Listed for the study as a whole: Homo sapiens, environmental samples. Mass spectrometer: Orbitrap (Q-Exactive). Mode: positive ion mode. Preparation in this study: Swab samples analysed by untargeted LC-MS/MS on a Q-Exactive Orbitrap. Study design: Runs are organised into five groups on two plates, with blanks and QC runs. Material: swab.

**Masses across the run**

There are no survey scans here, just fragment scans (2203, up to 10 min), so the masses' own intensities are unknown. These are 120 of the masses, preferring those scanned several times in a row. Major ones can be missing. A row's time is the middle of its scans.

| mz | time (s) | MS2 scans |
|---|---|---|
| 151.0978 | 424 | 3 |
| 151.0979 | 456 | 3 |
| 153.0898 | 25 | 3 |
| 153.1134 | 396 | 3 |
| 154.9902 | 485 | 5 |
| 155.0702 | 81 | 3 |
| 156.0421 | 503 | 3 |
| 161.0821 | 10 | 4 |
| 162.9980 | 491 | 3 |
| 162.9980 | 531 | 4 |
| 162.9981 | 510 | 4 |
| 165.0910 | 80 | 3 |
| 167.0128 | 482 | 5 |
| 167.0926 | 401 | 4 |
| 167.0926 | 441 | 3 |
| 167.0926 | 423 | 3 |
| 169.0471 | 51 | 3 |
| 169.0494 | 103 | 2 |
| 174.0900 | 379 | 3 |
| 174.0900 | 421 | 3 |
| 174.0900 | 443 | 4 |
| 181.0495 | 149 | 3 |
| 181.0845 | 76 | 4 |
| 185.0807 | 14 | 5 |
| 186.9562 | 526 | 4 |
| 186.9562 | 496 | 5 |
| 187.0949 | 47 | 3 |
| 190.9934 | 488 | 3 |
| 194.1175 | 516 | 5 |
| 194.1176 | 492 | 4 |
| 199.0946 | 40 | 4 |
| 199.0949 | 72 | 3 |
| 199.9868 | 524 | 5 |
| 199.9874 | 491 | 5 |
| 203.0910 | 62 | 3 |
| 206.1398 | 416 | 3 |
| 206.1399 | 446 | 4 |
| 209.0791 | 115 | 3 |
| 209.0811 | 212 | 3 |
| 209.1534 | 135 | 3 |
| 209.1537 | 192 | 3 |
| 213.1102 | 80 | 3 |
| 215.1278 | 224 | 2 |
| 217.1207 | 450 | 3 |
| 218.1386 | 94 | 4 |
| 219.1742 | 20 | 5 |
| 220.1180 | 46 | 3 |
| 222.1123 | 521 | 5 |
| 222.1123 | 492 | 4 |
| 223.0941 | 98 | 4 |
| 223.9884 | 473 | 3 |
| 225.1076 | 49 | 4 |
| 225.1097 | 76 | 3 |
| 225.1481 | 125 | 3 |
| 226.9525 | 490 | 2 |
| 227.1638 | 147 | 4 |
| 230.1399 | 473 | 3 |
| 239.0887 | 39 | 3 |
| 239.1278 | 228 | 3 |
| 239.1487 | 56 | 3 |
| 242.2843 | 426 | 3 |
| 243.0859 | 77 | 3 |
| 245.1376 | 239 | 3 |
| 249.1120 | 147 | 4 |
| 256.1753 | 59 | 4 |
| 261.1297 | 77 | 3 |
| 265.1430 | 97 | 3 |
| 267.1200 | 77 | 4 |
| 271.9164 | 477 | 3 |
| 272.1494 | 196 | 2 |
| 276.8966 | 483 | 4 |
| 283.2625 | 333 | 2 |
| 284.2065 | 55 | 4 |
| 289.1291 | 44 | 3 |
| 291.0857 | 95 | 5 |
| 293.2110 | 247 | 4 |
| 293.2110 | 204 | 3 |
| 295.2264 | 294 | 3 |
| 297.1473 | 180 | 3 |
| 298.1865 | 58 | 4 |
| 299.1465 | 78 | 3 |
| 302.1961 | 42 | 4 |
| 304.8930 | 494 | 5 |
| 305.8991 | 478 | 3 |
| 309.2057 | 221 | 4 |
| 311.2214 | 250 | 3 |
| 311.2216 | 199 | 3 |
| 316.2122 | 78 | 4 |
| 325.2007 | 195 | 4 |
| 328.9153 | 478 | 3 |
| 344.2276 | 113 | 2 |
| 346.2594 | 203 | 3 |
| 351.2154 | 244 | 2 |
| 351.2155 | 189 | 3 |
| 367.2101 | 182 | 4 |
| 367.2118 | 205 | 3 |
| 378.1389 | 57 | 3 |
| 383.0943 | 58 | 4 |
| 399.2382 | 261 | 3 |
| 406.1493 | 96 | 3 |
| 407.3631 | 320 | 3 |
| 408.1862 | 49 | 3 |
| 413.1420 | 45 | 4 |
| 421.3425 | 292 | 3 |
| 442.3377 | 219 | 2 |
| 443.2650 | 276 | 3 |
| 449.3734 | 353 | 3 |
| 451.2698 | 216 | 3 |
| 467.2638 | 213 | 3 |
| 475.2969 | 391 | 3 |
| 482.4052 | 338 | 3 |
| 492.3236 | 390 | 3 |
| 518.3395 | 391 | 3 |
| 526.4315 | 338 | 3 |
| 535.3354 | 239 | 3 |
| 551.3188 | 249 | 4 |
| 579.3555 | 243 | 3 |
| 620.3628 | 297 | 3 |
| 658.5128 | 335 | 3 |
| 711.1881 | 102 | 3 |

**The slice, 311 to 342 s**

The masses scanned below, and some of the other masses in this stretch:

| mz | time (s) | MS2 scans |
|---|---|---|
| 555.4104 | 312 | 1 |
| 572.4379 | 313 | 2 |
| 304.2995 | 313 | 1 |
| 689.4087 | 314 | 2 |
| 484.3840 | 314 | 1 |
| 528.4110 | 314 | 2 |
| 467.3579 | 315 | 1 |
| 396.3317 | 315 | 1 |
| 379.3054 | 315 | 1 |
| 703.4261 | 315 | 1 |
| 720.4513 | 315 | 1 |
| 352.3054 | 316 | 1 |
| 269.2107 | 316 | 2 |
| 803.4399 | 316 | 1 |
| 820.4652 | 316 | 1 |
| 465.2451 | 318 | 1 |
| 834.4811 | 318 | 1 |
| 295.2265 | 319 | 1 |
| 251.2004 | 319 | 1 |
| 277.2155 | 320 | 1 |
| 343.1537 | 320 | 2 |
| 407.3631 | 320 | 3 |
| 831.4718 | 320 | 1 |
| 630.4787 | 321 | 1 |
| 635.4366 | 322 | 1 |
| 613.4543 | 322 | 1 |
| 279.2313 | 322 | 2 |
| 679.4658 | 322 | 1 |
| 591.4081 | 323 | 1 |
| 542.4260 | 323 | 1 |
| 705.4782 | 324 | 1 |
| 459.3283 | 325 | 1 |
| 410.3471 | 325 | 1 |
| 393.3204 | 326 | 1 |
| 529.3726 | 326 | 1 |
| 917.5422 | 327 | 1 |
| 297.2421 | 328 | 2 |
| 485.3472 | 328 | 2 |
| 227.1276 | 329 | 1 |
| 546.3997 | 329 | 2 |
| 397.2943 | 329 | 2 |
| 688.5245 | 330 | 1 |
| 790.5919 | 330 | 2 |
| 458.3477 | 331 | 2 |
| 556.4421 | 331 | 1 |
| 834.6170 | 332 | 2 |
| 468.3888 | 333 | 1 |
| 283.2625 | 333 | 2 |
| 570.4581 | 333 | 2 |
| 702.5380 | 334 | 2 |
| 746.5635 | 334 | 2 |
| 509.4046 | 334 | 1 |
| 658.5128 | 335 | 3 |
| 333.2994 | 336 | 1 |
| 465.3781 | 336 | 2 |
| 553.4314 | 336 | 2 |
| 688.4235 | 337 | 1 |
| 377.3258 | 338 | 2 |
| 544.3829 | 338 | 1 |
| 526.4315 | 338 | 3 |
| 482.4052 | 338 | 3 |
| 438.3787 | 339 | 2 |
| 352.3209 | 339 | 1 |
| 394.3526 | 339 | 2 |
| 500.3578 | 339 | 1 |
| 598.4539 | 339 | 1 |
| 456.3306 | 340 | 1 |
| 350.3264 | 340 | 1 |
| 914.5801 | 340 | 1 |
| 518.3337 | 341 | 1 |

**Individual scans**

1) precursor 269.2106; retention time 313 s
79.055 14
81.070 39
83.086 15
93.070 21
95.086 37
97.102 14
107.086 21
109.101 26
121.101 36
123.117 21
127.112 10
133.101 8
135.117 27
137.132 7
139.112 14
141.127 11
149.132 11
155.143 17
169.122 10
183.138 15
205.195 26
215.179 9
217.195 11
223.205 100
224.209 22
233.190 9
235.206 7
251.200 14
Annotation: Ion formula probably C16H29O3+. This scan alone may not settle the call.
Annotated peaks: 251.200 C16H27O2+ | 233.190 C16H25O+ | 223.205 C15H27O+ | 215.179 C16H23+ | 205.195 C15H25+ | 183.138 C11H19O2+ | 169.122 C10H17O2+ | 155.143 C10H19O+ | 149.132 C11H17+ | 141.127 C9H17O+ | 139.112 C9H15O+ | 137.132 C10H17+ | 135.117 C10H15+ | 127.112 C8H15O+ | 123.117 C9H15+ | 121.101 C9H13+ | 109.101 C8H13+ | 107.086 C8H11+ | 97.102 C7H13+ | 95.086 C7H11+ | 93.070 C7H9+ | 83.086 C6H11+ | 81.070 C6H9+ | 79.055 C6H7+

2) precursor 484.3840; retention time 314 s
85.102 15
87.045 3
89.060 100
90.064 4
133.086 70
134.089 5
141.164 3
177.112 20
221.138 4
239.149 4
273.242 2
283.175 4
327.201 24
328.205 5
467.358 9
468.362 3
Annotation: Tentatively CCCCCCCCCCOCCOCCOCCOCCOCCOCCOCCO or a related isomer (C24H50O8, [M+NH4]+). Class: Organooxygen compounds.
Annotated peaks: 467.358 C24H51O8+ | 327.201 C14H31O8+ | 177.112 C8H17O4+ | 89.060 C4H9O2+ | 85.102 C6H13+

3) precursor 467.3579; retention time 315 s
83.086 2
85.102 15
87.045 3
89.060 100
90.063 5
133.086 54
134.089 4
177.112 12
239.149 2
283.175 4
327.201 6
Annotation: Appears at about the same time as scan 2, and the two masses fit one molecule, C24H50O8, as [M+NH4]+ there and [M+H]+ here. That would make the ion C24H51O8+.
Annotated peaks: 327.201 C14H31O8+ | 177.112 C8H17O4+ | 89.060 C4H9O2+ | 85.102 C6H13+
Candidates for C24H50O8 [M+H]+, with the chance of each: 0.47 CCCCCCCCCCOCCOCCOCCOCCOCCOCCOCCO | 0.53 other

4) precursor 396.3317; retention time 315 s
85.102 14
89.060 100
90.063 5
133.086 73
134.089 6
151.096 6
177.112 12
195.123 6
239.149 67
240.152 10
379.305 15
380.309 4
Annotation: Tentatively 2-[2-[2-[2-(2-decoxyethoxy)ethoxy]ethoxy]ethoxy]ethanol, CCCCCCCCCCOCCOCCOCCOCCOCCO or a related isomer (C20H42O6, [M+NH4]+). Class: Organooxygen compounds.
Annotated peaks: 379.305 C20H43O6+ | 239.149 C10H23O6+ | 195.123 C8H19O5+ | 177.112 C8H17O4+ | 151.096 C6H15O4+ | 89.060 C4H9O2+ | 85.102 C6H13+

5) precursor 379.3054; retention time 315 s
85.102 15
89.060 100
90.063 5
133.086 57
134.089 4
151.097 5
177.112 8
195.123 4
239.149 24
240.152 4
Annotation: Comes out with scan 4, and together they fit one molecule, C20H42O6, as [M+NH4]+ there and [M+H]+ here. So this ion is probably C20H43O6+.
Annotated peaks: 239.149 C10H23O6+ | 195.123 C8H19O5+ | 177.112 C8H17O4+ | 151.097 C6H15O4+ | 89.060 C4H9O2+ | 85.102 C6H13+
Candidates for C20H42O6 [M+H]+, with the chance of each: 0.43 2-[2-[2-[2-(2-decoxyethoxy)ethoxy]ethoxy]ethoxy]ethanol, CCCCCCCCCCOCCOCCOCCOCCOCCO | 0.17 CCCCCCCCC(C)OCCOCCOCCOCCOCCO | 0.04 CCCCCCC(C)CCOCCOCCOCCOCCOCCO | 0.36 other

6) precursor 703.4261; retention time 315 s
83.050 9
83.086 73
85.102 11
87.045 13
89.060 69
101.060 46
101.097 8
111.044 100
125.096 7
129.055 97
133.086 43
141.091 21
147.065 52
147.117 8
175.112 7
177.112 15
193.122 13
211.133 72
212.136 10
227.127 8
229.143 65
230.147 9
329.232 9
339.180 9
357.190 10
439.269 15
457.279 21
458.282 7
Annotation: Composition C36H63O13+; not identified further. Another ion of the same compound would help confirm this.
Annotated peaks: 457.279 C24H41O8+ | 439.269 C24H39O7+ | 357.190 C18H29O7+ | 339.180 C18H27O6+ | 329.232 C18H33O5+ | 229.143 C12H21O4+ | 227.127 C12H19O4+ | 211.133 C12H19O3+ | 193.122 C12H17O2+ | 177.112 C8H17O4+ | 175.112 C12H15O+ | 147.117 C11H15+ | 147.065 C6H11O4+ | 141.091 C8H13O2+ | 129.055 C6H9O3+ | 111.044 C6H7O2+ | 101.097 C6H13O+ | 101.060 C5H9O2+ | 89.060 C4H9O2+ | 87.045 C4H7O2+ | 85.102 C6H13+ | 83.086 C6H11+ | 83.050 C5H7O+

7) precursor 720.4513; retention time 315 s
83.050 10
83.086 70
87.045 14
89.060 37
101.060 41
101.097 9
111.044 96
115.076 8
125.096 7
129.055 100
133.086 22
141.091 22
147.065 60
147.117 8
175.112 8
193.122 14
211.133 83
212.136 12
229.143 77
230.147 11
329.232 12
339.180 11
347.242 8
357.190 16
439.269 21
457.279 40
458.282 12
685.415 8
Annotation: Likely formula C36H62O13 ([M+NH4]+, ion C36H66NO13+).
Annotated peaks: 685.415 C36H61O12+ | 457.279 C24H41O8+ | 439.269 C24H39O7+ | 357.190 C18H29O7+ | 347.242 C18H35O6+ | 339.180 C18H27O6+ | 329.232 C18H33O5+ | 229.143 C12H21O4+ | 211.133 C12H19O3+ | 193.122 C12H17O2+ | 175.112 C12H15O+ | 147.117 C11H15+ | 147.065 C6H11O4+ | 141.091 C8H13O2+ | 129.055 C6H9O3+ | 115.076 C6H11O2+ | 111.044 C6H7O2+ | 101.097 C6H13O+ | 101.060 C5H9O2+ | 89.060 C4H9O2+ | 87.045 C4H7O2+ | 83.086 C6H11+ | 83.050 C5H7O+
Candidates for C36H62O13 [M+NH4]+, with the chance of each: 0.12 O=C(O)CCCCC(=O)OCCCCCCOC(=O)CCCCC(=O)OCCCCCCOC(=O)CCCCC(=O)OCCCCCCO (in silico) | 0.88 other

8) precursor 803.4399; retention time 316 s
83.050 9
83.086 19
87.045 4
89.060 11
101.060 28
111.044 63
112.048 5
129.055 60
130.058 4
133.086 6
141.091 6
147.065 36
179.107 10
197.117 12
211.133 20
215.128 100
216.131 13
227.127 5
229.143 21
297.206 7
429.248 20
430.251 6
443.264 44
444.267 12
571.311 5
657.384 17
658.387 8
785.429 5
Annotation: Precursor loses C6H10O4 to 657.384. Fragments with one fitting formula: 141.091 C8H13O2+, 129.055 C6H9O3+, 111.044 C6H7O2+, 101.060 C5H9O2+, 89.060 C4H9O2+, 83.086 C6H11+, 83.050 C5H7O+. No confident formula. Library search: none.

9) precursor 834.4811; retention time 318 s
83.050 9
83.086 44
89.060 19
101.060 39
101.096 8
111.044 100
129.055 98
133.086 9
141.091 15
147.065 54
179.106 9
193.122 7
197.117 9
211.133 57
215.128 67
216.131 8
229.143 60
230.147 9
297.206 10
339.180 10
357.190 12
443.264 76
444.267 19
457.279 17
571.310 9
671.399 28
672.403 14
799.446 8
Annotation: Ion formula probably C41H72NO16+.
Annotated peaks: 799.446 C41H67O15+ | 671.399 C35H59O12+ | 571.310 C29H47O11+ | 457.279 C24H41O8+ | 443.264 C23H39O8+ | 357.190 C18H29O7+ | 339.180 C18H27O6+ | 297.206 C17H29O4+ | 229.143 C12H21O4+ | 215.128 C11H19O4+ | 211.133 C12H19O3+ | 197.117 C11H17O3+ | 193.122 C12H17O2+ | 179.106 C11H15O2+ | 147.065 C6H11O4+ | 141.091 C8H13O2+ | 129.055 C6H9O3+ | 111.044 C6H7O2+ | 101.096 C6H13O+ | 101.060 C5H9O2+ | 89.060 C4H9O2+ | 83.086 C6H11+ | 83.050 C5H7O+

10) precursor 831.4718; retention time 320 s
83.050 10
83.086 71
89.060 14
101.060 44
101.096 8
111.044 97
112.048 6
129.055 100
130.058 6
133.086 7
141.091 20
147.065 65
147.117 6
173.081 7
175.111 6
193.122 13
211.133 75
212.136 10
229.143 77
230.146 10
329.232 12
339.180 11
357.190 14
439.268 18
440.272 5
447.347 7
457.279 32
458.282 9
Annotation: Likely formula C42H70O16 ([M+H]+, ion C42H71O16+).
Annotated peaks: 457.279 C24H41O8+ | 447.347 C28H47O4+ | 439.268 C24H39O7+ | 357.190 C18H29O7+ | 339.180 C18H27O6+ | 329.232 C18H33O5+ | 229.143 C12H21O4+ | 211.133 C12H19O3+ | 193.122 C12H17O2+ | 175.111 C12H15O+ | 173.081 C8H13O4+ | 147.117 C11H15+ | 147.065 C6H11O4+ | 141.091 C8H13O2+ | 129.055 C6H9O3+ | 111.044 C6H7O2+ | 101.096 C6H13O+ | 101.060 C5H9O2+ | 89.060 C4H9O2+ | 83.086 C6H11+ | 83.050 C5H7O+

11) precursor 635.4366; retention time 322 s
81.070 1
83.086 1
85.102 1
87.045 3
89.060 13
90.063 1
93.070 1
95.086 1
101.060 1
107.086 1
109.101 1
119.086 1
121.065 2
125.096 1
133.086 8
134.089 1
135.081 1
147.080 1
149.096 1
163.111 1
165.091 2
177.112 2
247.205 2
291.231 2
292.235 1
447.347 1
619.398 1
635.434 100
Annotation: Likely formula C31H64O11 ([M+Na]+, ion C31H64NaO11+). Another ion of the same compound would help confirm this.
Annotated peaks: 635.434 precursor | 447.347 C28H47O4+ | 291.231 C19H31O2+ | 247.205 C17H27O+ | 177.112 C8H17O4+ | 165.091 C10H13O2+ | 163.111 C11H15O+ | 149.096 C10H13O+ | 147.080 C10H11O+ | 135.081 C9H11O+ | 121.065 C8H9O+ | 119.086 C9H11+ | 109.101 C8H13+ | 107.086 C8H11+ | 101.060 C5H9O2+ | 95.086 C7H11+ | 93.070 C7H9+ | 89.060 C4H9O2+ | 87.045 C4H7O2+ | 85.102 C6H13+ | 83.086 C6H11+ | 81.070 C6H9+

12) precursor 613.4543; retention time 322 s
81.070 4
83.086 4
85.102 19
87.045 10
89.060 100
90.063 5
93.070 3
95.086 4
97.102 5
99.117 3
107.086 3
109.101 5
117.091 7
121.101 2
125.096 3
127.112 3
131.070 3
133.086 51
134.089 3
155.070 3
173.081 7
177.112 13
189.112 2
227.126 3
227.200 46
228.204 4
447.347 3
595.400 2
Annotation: Appears at about the same time as scan 11, and together they fit one molecule, C31H64O11, as [M+Na]+ there and [M+H]+ here. Tentatively CCCCCCCCCCCOCCOCCOCCOCCOCCOCCOCCOCCOCCOCCO or a related isomer (C31H64O11, [M+H]+).
Annotated peaks: 227.200 C14H27O2+ | 177.112 C8H17O4+ | 173.081 C8H13O4+ | 117.091 C6H13O2+ | 109.101 C8H13+ | 97.102 C7H13+ | 89.060 C4H9O2+ | 87.045 C4H7O2+ | 85.102 C6H13+ | 83.086 C6H11+

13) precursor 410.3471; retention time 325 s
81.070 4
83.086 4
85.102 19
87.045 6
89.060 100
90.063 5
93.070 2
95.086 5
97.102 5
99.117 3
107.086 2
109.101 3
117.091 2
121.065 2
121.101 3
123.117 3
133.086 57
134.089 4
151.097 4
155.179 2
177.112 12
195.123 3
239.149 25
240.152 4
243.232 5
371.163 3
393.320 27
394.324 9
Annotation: Tentatively 2-[2-[2-[2-(2-undecoxyethoxy)ethoxy]ethoxy]ethoxy]ethanol, CCCCCCCCCCCOCCOCCOCCOCCOCCO or a related isomer (C21H44O6, [M+NH4]+). Class: Organooxygen compounds.
Annotated peaks: 239.149 C10H23O6+ | 97.102 C7H13+ | 95.086 C7H11+ | 87.045 C4H7O2+ | 85.102 C6H13+

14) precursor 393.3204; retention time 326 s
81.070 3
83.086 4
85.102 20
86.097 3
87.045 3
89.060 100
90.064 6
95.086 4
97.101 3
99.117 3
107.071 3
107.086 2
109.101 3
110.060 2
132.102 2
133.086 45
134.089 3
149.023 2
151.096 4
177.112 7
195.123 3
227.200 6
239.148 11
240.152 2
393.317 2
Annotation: Comes out with scan 13, and the two masses fit one molecule, C21H44O6, as [M+NH4]+ there and [M+H]+ here. The ion is then C21H45O6+.
Annotated peaks: 393.317 precursor | 239.148 C10H23O6+ | 195.123 C8H19O5+ | 151.096 C6H15O4+ | 99.117 C7H15+ | 97.101 C7H13+ | 85.102 C6H13+ | 83.086 C6H11+

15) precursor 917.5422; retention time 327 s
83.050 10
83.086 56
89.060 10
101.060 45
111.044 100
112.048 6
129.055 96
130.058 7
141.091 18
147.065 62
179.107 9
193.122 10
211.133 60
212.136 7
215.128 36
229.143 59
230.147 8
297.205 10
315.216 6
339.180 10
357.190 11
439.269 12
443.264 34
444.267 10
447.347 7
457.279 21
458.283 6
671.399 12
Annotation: Fragments with one fitting formula: 141.091 C8H13O2+, 129.055 C6H9O3+, 111.044 C6H7O2+, 101.060 C5H9O2+, 89.060 C4H9O2+, 83.086 C6H11+, 83.050 C5H7O+. No confident formula. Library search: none.

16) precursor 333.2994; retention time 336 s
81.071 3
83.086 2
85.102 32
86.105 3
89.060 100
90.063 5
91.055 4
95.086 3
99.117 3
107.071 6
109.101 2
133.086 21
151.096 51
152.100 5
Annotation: Tentatively 2-[2-(2-tridecoxyethoxy)ethoxy]ethanol, CCCCCCCCCCCCCOCCOCCOCCO or a related isomer (C19H40O4, [M+H]+). Class: Organooxygen compounds.
Annotated peaks: 151.096 C6H15O4+ | 107.071 C4H11O3+ | 91.055 C7H7+ | 85.102 C6H13+

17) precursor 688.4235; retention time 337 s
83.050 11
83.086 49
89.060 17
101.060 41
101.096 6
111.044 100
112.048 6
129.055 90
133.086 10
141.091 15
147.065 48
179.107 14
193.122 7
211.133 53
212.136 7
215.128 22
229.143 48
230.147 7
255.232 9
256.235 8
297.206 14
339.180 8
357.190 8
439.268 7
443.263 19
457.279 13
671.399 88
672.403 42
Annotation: Likely formula C35H58O12 ([M+NH4]+, ion C35H62NO12+).
Annotated peaks: 671.399 C35H59O12+ | 457.279 C24H41O8+ | 443.263 C23H39O8+ | 439.268 C24H39O7+ | 357.190 C18H29O7+ | 339.180 C18H27O6+ | 297.206 C17H29O4+ | 255.232 C16H31O2+ | 229.143 C12H21O4+ | 215.128 C11H19O4+ | 211.133 C12H19O3+ | 193.122 C12H17O2+ | 179.107 C11H15O2+ | 147.065 C6H11O4+ | 141.091 C8H13O2+ | 129.055 C6H9O3+ | 111.044 C6H7O2+ | 101.096 C6H13O+ | 101.060 C5H9O2+ | 89.060 C4H9O2+ | 83.086 C6H11+ | 83.050 C5H7O+

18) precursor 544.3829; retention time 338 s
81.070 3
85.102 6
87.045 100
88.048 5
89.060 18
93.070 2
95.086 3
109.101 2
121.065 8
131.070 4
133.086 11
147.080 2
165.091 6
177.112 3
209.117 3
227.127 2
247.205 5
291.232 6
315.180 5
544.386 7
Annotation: [M+NH4]+ of C29H50O8; best candidate, uncertain: CCCCCCCCCc1ccc(OCCOCCOCCOCCOCCOCCOC(C)=O)cc1. Class: Phenol ethers.
Annotated peaks: 544.386 precursor | 315.180 C16H27O6+ | 291.232 C19H31O2+ | 247.205 C17H27O+ | 165.091 C10H13O2+ | 121.065 C8H9O+ | 87.045 C4H7O2+ | 85.102 C6H13+
Candidates for C29H50O8 [M+NH4]+, with the chance of each: 0.51 CCCCCCCCCc1ccc(OCCOCCOCCOCCOCCOCCOC(C)=O)cc1 | 0.06 CCCCCCCCCc1ccc(OCCOCCOCCOCCOCCOCCCC(=O)O)cc1 | 0.04 CCCCCCCCCc1ccc(OCCOCCOCCOCCOCCOCCOCC=O)cc1 | 0.03 CCCCCCCCCc1ccc(OCCOCCOCCOCCOCCOCCC(=O)OC)cc1 | 0.36 other

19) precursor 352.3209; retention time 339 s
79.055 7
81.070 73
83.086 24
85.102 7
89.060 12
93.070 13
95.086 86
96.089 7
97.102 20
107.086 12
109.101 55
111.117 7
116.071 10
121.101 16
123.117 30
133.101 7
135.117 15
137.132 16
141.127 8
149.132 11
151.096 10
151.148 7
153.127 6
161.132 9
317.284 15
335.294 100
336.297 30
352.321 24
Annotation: A weak lead: FA 22:3, C22H38O2, [M+NH4]+.
Annotated peaks: 352.321 precursor | 335.294 C22H39O2+ | 317.284 C22H37O+ | 161.132 C12H17+ | 153.127 C10H17O+ | 151.148 C11H19+ | 149.132 C11H17+ | 141.127 C9H17O+ | 137.132 C10H17+ | 135.117 C10H15+ | 123.117 C9H15+ | 121.101 C9H13+ | 111.117 C8H15+ | 109.101 C8H13+ | 107.086 C8H11+ | 97.102 C7H13+ | 95.086 C7H11+ | 93.070 C7H9+ | 85.102 C6H13+ | 83.086 C6H11+ | 81.070 C6H9+ | 79.055 C6H7+

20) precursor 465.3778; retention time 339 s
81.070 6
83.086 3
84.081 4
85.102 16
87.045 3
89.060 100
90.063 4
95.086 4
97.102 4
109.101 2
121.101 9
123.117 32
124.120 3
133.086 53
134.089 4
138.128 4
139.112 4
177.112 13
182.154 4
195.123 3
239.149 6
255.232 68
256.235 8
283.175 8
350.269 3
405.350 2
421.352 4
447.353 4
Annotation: Likely formula C25H52O7 ([M+H]+, ion C25H53O7+). Class: Organooxygen compounds. This scan alone may not settle the call.
Annotated peaks: 421.352 C23H49O6+ | 283.175 C12H27O7+ | 255.232 C16H31O2+ | 239.149 C10H23O6+ | 139.112 C9H15O+ | 123.117 C9H15+ | 121.101 C9H13+ | 95.086 C7H11+ | 85.102 C6H13+ | 81.070 C6H9+

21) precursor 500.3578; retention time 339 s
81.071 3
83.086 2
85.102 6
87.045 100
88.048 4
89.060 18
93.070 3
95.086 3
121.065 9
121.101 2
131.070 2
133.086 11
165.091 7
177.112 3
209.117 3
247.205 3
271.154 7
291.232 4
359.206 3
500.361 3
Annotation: Likely formula C27H46O7 ([M+NH4]+, ion C27H50NO7+).
Annotated peaks: 500.361 precursor | 291.232 C19H31O2+ | 271.154 C14H23O5+ | 165.091 C10H13O2+ | 121.065 C8H9O+ | 87.045 C4H7O2+ | 85.102 C6H13+
Candidates for C27H46O7 [M+NH4]+, with the chance of each: 0.23 CCCCCCCCCc1ccc(OCCOCCOCCOCCOCCOC(C)=O)cc1 | 0.77 other

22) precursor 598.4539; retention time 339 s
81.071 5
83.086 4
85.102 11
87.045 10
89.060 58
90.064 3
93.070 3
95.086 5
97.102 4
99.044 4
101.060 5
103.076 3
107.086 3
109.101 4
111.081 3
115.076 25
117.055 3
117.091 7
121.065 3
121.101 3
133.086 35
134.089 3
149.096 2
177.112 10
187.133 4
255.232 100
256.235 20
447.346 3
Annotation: Tentatively CCCCCCCCCCCCCC(=O)OCCOCCOCCOCCOCCOCCOCCOCCO or a related isomer (C30H60O10, [M+NH4]+).
Annotated peaks: 255.232 C16H31O2+ | 187.133 C10H19O3+ | 177.112 C8H17O4+ | 117.091 C6H13O2+ | 115.076 C6H11O2+ | 101.060 C5H9O2+ | 95.086 C7H11+ | 89.060 C4H9O2+ | 87.045 C4H7O2+ | 85.102 C6H13+ | 83.086 C6H11+ | 81.071 C6H9+

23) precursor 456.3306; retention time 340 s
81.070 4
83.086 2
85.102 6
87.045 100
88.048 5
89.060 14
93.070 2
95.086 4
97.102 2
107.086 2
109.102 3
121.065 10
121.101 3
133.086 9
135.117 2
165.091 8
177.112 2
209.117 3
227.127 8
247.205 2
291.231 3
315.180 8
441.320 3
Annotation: Formula candidates: C25H46NO6+, score 0.56. Under C25H46NO6+: assigned ions: 315.180 C16H27O6+, 227.127 C12H19O4+, 165.091 C10H13O2+, 121.065 C8H9O+, 95.086 C7H11+, 87.045 C4H7O2+, 85.102 C6H13+. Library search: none.

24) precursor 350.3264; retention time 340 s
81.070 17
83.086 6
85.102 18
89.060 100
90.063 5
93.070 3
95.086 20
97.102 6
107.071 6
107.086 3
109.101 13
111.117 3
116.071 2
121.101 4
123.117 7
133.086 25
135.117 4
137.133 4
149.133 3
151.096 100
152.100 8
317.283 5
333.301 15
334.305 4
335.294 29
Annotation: Comes out with scan 16, and the two masses fit one molecule, C19H40O4, as [M+H]+ there and [M+NH4]+ here. Tentatively 2-[2-(2-tridecoxyethoxy)ethoxy]ethanol, CCCCCCCCCCCCCOCCOCCOCCO or a related isomer (C19H40O4, [M+NH4]+). Class: Organooxygen compounds.
Annotated peaks: 333.301 C19H41O4+ | 151.096 C6H15O4+ | 137.133 C10H17+ | 123.117 C9H15+ | 121.101 C9H13+ | 109.101 C8H13+ | 107.071 C4H11O3+ | 97.102 C7H13+ | 95.086 C7H11+ | 85.102 C6H13+ | 83.086 C6H11+ | 81.070 C6H9+

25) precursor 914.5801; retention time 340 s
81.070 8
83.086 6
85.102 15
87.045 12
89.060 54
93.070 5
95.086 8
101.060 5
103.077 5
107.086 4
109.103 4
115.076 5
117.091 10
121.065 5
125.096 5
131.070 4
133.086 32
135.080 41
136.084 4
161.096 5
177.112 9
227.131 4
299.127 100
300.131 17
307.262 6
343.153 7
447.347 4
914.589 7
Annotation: Fragments with one fitting formula: 135.080 C9H11O+, 121.065 C8H9O+, 117.091 C6H13O2+, 115.076 C6H11O2+, 95.086 C7H11+, 89.060 C4H9O2+, 87.045 C4H7O2+, 85.102 C6H13+, 83.086 C6H11+, 81.070 C6H9+. Commonly read as 89.060 (polyethylene glycol unit), though other structures fit. No confident formula. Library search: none.

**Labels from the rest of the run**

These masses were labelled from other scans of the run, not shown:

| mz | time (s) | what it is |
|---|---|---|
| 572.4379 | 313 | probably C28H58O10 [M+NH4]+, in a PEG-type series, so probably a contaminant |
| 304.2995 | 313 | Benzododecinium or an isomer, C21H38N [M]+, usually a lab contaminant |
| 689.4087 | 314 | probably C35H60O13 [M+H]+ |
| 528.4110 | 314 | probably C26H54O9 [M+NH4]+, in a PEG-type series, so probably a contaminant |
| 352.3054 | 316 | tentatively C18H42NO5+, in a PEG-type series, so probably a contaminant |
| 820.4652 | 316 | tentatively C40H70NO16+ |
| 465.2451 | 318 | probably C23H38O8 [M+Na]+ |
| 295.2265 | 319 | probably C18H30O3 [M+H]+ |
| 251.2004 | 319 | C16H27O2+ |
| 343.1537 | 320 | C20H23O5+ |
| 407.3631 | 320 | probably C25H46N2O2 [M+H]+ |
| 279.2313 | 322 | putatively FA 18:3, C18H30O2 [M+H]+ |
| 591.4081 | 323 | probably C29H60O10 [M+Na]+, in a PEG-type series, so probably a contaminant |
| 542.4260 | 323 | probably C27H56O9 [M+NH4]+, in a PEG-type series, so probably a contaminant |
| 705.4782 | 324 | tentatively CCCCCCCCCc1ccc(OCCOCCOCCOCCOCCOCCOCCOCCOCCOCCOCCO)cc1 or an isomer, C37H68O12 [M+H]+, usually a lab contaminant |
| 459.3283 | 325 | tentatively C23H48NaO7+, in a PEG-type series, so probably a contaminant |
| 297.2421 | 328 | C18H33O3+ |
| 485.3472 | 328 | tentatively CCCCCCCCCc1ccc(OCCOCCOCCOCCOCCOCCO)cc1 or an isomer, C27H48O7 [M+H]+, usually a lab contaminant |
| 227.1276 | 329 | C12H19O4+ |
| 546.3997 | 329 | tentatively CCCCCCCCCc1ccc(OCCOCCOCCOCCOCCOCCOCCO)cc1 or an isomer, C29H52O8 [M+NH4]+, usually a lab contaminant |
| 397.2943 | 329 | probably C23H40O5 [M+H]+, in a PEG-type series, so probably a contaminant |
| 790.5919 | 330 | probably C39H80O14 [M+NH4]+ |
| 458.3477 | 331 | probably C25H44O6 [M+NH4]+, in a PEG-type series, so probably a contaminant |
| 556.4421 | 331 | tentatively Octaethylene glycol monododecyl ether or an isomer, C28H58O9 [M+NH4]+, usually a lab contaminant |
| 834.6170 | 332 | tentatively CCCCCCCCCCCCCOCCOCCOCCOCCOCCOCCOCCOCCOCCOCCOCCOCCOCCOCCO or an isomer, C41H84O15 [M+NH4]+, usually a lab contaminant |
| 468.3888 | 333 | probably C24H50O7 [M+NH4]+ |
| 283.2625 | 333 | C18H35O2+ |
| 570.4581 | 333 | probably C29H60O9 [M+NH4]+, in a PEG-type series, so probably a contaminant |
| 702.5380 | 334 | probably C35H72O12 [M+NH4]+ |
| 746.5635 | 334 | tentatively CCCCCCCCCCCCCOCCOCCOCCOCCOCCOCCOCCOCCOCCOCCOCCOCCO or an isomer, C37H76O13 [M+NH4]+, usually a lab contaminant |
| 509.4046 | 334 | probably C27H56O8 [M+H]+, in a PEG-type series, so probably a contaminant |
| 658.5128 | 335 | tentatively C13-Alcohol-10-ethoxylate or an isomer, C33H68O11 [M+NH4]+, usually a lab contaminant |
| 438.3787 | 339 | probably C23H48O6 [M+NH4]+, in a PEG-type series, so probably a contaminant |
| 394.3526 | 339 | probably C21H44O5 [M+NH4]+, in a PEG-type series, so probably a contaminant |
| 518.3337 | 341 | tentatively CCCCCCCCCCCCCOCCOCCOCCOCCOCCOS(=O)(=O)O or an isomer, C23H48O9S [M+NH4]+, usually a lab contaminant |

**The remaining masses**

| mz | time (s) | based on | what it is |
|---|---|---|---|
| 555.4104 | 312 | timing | probably [M+H]+ of the molecule that gives 572.4379 (C28H58O10), in a PEG-type series, so probably a contaminant |
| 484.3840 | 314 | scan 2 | tentatively CCCCCCCCCCOCCOCCOCCOCCOCCOCCOCCO or an isomer, C24H50O8 [M+NH4]+, usually a lab contaminant |
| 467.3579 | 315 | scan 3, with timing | probably [M+H]+ of the molecule that gives 484.3840 (tentatively CCCCCCCCCCOCCOCCOCCOCCOCCOCCOCCO or an isomer), usually a lab contaminant |
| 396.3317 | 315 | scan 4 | tentatively 2-[2-[2-[2-(2-decoxyethoxy)ethoxy]ethoxy]ethoxy]ethanol or an isomer, C20H42O6 [M+NH4]+, usually a lab contaminant |
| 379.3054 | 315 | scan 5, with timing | probably [M+H]+ of the molecule that gives 396.3317 (C20H42O6), usually a lab contaminant |
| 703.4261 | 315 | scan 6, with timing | probably [M+H]+ of the molecule that gives 720.4513 (C36H62O13) |
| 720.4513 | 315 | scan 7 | probably C36H62O13 [M+NH4]+ |
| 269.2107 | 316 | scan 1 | tentatively C16H29O3+ |
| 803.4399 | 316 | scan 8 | unknown |
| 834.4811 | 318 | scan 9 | tentatively C41H72NO16+ |
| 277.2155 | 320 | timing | probably [M+H-H2O]+ of the molecule that gives 295.2265 (C18H30O3) |
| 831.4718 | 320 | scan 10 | probably C42H70O16 [M+H]+ |
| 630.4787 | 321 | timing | probably [M+NH4]+ of the molecule that gives 613.4543 (tentatively CCCCCCCCCCCOCCOCCOCCOCCOCCOCCOCCOCCOCCOCCO or an isomer), usually a lab contaminant |
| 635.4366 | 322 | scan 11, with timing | probably [M+Na]+ of the molecule that gives 613.4543 (tentatively CCCCCCCCCCCOCCOCCOCCOCCOCCOCCOCCOCCOCCOCCO or an isomer), usually a lab contaminant |
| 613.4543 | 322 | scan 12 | tentatively CCCCCCCCCCCOCCOCCOCCOCCOCCOCCOCCOCCOCCOCCO or an isomer, C31H64O11 [M+H]+, usually a lab contaminant |
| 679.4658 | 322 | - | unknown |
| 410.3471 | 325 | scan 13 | tentatively 2-[2-[2-[2-(2-undecoxyethoxy)ethoxy]ethoxy]ethoxy]ethanol or an isomer, C21H44O6 [M+NH4]+, usually a lab contaminant |
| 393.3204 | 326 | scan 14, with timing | probably [M+H]+ of the molecule that gives 410.3471 (C21H44O6), usually a lab contaminant |
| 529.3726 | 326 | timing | probably [M+H]+ of the molecule that gives 546.3997 (tentatively CCCCCCCCCc1ccc(OCCOCCOCCOCCOCCOCCOCCO)cc1 or an isomer), usually a lab contaminant |
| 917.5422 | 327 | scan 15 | unknown |
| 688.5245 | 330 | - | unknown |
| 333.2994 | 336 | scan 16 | tentatively 2-[2-(2-tridecoxyethoxy)ethoxy]ethanol or an isomer, C19H40O4 [M+H]+, usually a lab contaminant |
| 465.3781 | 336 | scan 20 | probably C25H52O7 [M+H]+, in a PEG-type series, so probably a contaminant |
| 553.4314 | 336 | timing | probably [M+H]+ of the molecule that gives 570.4581 (C29H60O9), in a PEG-type series, so probably a contaminant |
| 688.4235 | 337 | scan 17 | probably C35H58O12 [M+NH4]+ |
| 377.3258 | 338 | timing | probably [M+H]+ of the molecule that gives 394.3526 (C21H44O5), in a PEG-type series, so probably a contaminant |
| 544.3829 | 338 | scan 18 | tentatively CCCCCCCCCc1ccc(OCCOCCOCCOCCOCCOCCOC(C)=O)cc1, C29H50O8 [M+NH4]+, usually a lab contaminant |
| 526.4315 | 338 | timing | probably [M+NH4]+ of the molecule that gives 509.4046 (C27H56O8), in a PEG-type series, so probably a contaminant |
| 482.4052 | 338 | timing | probably [M+NH4]+ of the molecule that gives 465.3781 (C25H52O7), in a PEG-type series, so probably a contaminant |
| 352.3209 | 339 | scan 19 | tentatively FA 22:3, C22H38O2 [M+NH4]+ |
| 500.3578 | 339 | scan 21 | probably C27H46O7 [M+NH4]+ |
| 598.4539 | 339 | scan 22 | tentatively CCCCCCCCCCCCCC(=O)OCCOCCOCCOCCOCCOCCOCCOCCO or an isomer, C30H60O10 [M+NH4]+, usually a lab contaminant |
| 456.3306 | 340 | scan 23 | unknown |
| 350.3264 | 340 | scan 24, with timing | probably [M+NH4]+ of the molecule that gives 333.2994 (tentatively 2-[2-(2-tridecoxyethoxy)ethoxy]ethanol or an isomer), usually a lab contaminant |
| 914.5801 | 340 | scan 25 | unknown |

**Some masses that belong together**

- At 313 s, 2 masses probably come from one molecule, C28H58O10, in a PEG-type series, so probably a contaminant: 572.4379 [M+NH4]+ and 555.4104 [M+H]+.
- At 314 s, 2 masses probably come from one molecule, tentatively CCCCCCCCCCOCCOCCOCCOCCOCCOCCOCCO or an isomer (C24H50O8), usually a lab contaminant: 484.3840 [M+NH4]+ and 467.3579 [M+H]+.
- At 315 s, 2 masses probably come from one molecule, tentatively 2-[2-[2-[2-(2-decoxyethoxy)ethoxy]ethoxy]ethoxy]ethanol or an isomer (C20H42O6), usually a lab contaminant: 396.3317 [M+NH4]+ and 379.3054 [M+H]+.
- At 315 s, 2 masses probably come from one molecule, C36H62O13: 720.4513 [M+NH4]+ and 703.4261 [M+H]+.
- At 319 s, 2 masses probably come from one molecule, C18H30O3: 295.2265 [M+H]+ and 277.2155 [M+H-H2O]+.
- At 322 s, 3 masses probably come from one molecule, tentatively CCCCCCCCCCCOCCOCCOCCOCCOCCOCCOCCOCCOCCOCCO or an isomer (C31H64O11), usually a lab contaminant: 613.4543 [M+H]+, 635.4366 [M+Na]+ and 630.4787 [M+NH4]+.
- At 325 s, 2 masses probably come from one molecule, tentatively 2-[2-[2-[2-(2-undecoxyethoxy)ethoxy]ethoxy]ethoxy]ethanol or an isomer (C21H44O6), usually a lab contaminant: 410.3471 [M+NH4]+ and 393.3204 [M+H]+.
- At 329 s, 2 masses probably come from one molecule, tentatively CCCCCCCCCc1ccc(OCCOCCOCCOCCOCCOCCOCCO)cc1 or an isomer (C29H52O8), usually a lab contaminant: 546.3997 [M+NH4]+ and 529.3726 [M+H]+.
- At 333 s, 2 masses probably come from one molecule, C29H60O9, in a PEG-type series, so probably a contaminant: 570.4581 [M+NH4]+ and 553.4314 [M+H]+.
- At 334 s, 2 masses probably come from one molecule, C27H56O8, in a PEG-type series, so probably a contaminant: 509.4046 [M+H]+ and 526.4315 [M+NH4]+.
- At 336 s, 2 masses probably come from one molecule, tentatively 2-[2-(2-tridecoxyethoxy)ethoxy]ethanol or an isomer (C19H40O4), usually a lab contaminant: 333.2994 [M+H]+ and 350.3264 [M+NH4]+.
- At 336 s, 2 masses probably come from one molecule, C25H52O7, in a PEG-type series, so probably a contaminant: 465.3781 [M+H]+ and 482.4052 [M+NH4]+.
- At 339 s, 2 masses probably come from one molecule, C21H44O5, in a PEG-type series, so probably a contaminant: 394.3526 [M+NH4]+ and 377.3258 [M+H]+.